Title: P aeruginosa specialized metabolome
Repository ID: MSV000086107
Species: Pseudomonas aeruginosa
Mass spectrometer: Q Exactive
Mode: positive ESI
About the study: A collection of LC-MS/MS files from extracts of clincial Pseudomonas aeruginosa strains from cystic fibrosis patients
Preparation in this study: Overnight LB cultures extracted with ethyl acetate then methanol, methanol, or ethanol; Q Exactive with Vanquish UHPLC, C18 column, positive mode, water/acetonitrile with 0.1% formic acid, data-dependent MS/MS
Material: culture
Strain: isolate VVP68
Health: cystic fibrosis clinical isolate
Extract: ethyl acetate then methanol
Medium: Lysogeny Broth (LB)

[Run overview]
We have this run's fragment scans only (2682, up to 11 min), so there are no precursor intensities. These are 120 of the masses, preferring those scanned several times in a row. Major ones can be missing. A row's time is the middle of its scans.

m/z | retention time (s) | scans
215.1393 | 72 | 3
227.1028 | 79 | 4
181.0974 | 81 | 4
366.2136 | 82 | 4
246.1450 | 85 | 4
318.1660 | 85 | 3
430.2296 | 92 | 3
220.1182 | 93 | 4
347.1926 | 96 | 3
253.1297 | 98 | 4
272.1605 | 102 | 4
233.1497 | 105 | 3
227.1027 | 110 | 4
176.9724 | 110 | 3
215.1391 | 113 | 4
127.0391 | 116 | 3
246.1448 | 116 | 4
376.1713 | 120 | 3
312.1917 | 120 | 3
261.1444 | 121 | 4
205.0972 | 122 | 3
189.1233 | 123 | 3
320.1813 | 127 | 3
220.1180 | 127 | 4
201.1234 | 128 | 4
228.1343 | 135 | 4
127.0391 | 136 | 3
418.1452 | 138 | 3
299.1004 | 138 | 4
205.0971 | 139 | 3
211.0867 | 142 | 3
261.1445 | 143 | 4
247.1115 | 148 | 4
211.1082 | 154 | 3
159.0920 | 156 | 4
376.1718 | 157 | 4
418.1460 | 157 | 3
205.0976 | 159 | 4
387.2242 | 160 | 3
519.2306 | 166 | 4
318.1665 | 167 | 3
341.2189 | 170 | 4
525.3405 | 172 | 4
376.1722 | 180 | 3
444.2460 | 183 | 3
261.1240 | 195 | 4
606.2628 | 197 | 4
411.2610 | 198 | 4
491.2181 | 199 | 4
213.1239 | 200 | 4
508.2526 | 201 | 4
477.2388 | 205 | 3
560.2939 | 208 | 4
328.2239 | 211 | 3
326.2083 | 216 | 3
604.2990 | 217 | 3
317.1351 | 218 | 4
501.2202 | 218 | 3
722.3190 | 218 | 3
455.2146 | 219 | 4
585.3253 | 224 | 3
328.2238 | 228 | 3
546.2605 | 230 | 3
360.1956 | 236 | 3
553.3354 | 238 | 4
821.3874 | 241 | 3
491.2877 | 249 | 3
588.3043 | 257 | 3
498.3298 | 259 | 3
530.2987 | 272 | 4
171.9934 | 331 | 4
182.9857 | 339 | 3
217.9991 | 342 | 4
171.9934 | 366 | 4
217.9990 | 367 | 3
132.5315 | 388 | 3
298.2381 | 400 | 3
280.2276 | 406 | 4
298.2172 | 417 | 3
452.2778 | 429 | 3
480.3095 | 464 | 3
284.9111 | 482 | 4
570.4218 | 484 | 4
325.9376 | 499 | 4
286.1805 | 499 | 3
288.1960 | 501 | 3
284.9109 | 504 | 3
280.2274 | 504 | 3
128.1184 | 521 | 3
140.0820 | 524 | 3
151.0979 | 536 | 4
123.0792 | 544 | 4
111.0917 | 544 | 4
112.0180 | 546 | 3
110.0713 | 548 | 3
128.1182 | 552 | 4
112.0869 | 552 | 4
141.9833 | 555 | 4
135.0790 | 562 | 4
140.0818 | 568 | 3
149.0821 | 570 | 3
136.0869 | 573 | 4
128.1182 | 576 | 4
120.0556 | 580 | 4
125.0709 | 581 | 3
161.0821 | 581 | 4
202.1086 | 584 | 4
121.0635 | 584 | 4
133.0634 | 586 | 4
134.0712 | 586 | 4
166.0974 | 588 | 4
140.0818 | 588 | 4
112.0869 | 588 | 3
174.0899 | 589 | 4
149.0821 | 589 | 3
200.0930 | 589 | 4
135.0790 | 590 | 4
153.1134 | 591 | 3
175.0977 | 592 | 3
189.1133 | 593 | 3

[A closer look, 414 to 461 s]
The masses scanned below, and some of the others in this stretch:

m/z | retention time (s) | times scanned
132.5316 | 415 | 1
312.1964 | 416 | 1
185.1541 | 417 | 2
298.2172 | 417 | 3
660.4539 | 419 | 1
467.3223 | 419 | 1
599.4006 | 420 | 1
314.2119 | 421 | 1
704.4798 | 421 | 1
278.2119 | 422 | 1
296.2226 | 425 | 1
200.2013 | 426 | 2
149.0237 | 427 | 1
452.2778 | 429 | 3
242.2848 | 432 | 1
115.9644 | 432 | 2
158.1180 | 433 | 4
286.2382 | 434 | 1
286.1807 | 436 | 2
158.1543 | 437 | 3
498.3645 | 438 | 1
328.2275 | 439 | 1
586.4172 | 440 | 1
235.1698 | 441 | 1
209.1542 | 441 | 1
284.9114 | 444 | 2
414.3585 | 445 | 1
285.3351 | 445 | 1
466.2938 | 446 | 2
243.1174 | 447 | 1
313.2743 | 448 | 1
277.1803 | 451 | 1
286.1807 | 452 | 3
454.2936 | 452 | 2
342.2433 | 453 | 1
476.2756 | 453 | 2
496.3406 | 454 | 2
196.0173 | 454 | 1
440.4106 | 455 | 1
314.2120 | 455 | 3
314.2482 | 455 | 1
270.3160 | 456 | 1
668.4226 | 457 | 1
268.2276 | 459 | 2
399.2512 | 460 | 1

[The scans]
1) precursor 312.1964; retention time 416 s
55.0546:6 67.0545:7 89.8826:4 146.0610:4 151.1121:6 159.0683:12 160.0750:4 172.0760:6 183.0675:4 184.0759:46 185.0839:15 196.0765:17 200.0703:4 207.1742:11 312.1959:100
Ion C20H26NO2+; neutral C20H25NO2, RDBE 9; structure open.

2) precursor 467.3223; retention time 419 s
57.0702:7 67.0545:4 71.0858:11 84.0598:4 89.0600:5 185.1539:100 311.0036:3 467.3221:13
Ion formula C23H47O9+; adduct and structure open. Another ion of the same compound would help confirm this.

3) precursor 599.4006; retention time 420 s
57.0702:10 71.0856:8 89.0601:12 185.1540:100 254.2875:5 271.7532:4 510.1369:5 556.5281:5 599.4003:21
Likely formula C29H58O12 ([M+H]+, ion C29H59O12+).
Ranked candidates for C29H58O12 [M+H]+:
- CCCCCCCCC(=O)OCCOCCOCCOCCOCCOCCOCCOCCOCCOCCO: 0.49
- something else: 0.51

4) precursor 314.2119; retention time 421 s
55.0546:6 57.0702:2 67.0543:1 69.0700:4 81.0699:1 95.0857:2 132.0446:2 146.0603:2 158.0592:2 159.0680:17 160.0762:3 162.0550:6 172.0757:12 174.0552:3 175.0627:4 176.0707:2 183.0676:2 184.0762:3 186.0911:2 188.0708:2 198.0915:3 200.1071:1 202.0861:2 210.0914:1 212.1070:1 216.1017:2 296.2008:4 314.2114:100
Likely formula C20H27NO2 ([M+H]+, ion C20H28NO2+). Likely class: Quinolines and derivatives.

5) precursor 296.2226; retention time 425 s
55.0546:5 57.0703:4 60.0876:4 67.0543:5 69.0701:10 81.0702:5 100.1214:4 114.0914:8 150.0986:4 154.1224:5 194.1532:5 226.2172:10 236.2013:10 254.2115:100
Ion formula C17H30NO3+; adduct and structure open.

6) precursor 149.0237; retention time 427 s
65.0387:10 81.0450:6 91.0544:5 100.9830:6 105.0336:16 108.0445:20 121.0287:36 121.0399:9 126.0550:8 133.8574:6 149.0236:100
Ion formula C8H5O3+; adduct and structure open.

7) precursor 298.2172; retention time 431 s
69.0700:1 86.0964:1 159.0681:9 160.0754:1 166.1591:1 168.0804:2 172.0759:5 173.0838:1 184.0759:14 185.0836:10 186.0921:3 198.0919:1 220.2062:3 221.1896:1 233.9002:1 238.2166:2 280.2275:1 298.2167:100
C20H28NO+ fits the precursor's mass; [M+H]+ of C20H27NO. Structure not assigned.

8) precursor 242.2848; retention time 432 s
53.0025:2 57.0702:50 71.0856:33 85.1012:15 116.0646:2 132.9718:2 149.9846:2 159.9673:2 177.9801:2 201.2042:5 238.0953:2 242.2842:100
Ion formula C16H36N+; adduct and structure open. Likely class: Organonitrogen compounds.

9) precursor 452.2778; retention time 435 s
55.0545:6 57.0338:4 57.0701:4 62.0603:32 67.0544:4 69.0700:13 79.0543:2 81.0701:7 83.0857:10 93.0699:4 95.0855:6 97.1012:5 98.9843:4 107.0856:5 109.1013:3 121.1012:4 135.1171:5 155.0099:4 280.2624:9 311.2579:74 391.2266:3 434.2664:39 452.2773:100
Lipid: LPE 16:1 (C21H42NO7P, [M+H]+). The chain is known only by its carbons and double bonds.

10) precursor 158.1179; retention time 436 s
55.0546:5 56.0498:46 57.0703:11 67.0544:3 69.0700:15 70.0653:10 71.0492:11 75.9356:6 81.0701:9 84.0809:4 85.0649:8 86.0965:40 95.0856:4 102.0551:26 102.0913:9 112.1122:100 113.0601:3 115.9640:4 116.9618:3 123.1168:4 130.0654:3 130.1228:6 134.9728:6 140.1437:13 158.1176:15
Likely formula C8H15NO2 ([M+H]+, ion C8H16NO2+).

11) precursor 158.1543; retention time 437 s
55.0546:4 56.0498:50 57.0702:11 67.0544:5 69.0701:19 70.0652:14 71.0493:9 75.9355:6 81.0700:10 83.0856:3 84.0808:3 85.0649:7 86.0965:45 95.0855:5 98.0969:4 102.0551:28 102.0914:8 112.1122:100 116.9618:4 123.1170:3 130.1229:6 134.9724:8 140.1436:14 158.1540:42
Likely formula C9H19NO ([M+H]+, ion C9H20NO+).

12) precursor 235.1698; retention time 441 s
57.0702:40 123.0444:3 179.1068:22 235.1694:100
Ion formula C15H23O2+; adduct and structure open.

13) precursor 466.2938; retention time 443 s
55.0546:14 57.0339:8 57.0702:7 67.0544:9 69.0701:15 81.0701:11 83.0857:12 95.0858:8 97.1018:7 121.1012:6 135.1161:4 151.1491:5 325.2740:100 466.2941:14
Lipid: LPE 17:1 (C22H44NO7P, [M+H]+).

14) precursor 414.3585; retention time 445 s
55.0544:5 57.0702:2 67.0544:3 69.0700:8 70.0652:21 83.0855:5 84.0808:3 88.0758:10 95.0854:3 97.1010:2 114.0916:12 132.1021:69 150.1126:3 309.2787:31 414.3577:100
Ion formula C24H48NO4+; adduct and structure open. Likely class: Fatty Acyls.

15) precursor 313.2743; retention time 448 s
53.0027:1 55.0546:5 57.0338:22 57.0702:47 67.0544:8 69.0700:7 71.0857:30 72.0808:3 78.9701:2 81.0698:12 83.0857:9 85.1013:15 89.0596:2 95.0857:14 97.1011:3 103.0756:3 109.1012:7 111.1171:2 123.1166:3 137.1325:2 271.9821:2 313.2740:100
Ion formula C19H37O3+; adduct and structure open. Possibly formed in the source.

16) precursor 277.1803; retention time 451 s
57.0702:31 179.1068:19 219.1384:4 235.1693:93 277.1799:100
Ion formula C17H25O3+; adduct and structure open.

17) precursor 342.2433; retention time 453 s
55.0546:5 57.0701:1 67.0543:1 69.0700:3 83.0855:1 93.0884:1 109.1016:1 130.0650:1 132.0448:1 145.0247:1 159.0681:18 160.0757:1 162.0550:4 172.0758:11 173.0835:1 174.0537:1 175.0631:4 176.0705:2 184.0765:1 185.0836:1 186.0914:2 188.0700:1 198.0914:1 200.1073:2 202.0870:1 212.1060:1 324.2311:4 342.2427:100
Ion formula C22H32NO2+; adduct and structure open.

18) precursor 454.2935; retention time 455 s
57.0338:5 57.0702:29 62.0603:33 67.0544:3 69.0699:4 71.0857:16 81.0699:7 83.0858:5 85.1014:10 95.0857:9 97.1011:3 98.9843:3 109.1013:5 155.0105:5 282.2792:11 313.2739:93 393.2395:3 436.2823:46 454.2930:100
Fragments are those of a lysophosphatidylethanolamine. Mass fits LPE 16:0, C21H44NO7P, as [M+H]+. Branching and the place of the chain on the backbone are not determined.

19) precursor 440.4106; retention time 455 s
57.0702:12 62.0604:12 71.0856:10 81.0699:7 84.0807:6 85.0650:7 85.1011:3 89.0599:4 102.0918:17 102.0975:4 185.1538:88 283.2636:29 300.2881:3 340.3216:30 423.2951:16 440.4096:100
Best ion formula, uncertain: C27H54NO3+.

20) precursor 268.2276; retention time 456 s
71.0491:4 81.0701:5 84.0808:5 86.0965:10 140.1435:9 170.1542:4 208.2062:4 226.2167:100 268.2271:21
Ion formula C16H30NO2+; adduct and structure open.

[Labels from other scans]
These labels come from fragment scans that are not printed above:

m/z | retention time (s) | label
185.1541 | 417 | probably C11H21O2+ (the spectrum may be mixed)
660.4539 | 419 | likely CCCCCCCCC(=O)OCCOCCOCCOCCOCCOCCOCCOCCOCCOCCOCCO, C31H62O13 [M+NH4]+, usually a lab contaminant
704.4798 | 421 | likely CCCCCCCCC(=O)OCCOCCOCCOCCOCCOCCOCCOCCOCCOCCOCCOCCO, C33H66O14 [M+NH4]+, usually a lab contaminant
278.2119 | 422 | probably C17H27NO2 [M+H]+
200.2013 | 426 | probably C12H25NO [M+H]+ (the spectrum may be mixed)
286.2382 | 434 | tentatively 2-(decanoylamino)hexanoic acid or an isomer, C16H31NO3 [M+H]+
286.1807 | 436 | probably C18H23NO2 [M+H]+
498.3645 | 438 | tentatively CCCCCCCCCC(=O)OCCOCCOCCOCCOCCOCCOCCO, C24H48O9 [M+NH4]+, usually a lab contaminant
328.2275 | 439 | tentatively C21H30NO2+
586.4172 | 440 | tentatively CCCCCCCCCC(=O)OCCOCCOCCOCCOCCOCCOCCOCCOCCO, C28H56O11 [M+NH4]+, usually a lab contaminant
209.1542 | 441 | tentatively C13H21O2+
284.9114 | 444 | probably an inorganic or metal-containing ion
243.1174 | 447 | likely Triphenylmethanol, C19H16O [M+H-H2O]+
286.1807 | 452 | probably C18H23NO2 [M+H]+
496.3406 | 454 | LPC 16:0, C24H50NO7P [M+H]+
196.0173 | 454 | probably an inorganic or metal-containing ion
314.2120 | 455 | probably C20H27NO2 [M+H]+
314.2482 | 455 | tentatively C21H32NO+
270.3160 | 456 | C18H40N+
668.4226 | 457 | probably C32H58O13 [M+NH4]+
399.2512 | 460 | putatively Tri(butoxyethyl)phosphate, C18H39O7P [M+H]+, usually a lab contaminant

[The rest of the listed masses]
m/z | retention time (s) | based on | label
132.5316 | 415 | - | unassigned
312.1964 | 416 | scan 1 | C20H26NO2+
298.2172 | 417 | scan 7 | probably C20H27NO [M+H]+
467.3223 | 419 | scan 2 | probably C23H47O9+
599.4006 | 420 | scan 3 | probably C29H58O12 [M+H]+
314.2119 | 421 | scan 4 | probably C20H27NO2 [M+H]+
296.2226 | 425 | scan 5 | C17H30NO3+
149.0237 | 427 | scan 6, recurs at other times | C8H5O3+ (perhaps background, or a peak's tail)
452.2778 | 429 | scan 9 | LPE 16:1, C21H42NO7P [M+H]+
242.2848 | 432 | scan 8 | C16H36N+
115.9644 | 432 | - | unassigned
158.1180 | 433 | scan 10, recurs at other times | probably C8H15NO2 [M+H]+ (perhaps background, or a peak's tail)
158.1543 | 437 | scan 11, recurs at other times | probably C9H19NO [M+H]+ (perhaps background, or a peak's tail)
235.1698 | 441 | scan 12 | C15H23O2+
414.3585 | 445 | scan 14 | C24H48NO4+
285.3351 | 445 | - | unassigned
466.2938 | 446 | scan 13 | LPE 17:1, C22H44NO7P [M+H]+
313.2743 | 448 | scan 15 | C19H37O3+
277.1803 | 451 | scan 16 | C17H25O3+
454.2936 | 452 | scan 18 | LPE 16:0, C21H44NO7P [M+H]+
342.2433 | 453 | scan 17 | C22H32NO2+
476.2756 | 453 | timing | probably [M+Na]+ of the molecule that gives 454.2936 (LPE 16:0)
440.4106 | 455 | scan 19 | tentatively C27H54NO3+
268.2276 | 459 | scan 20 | C16H30NO2+

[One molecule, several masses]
- At 452 s, 2 masses probably come from one molecule, LPE 16:0 (C21H44NO7P): 454.2936 [M+H]+ and 476.2756 [M+Na]+.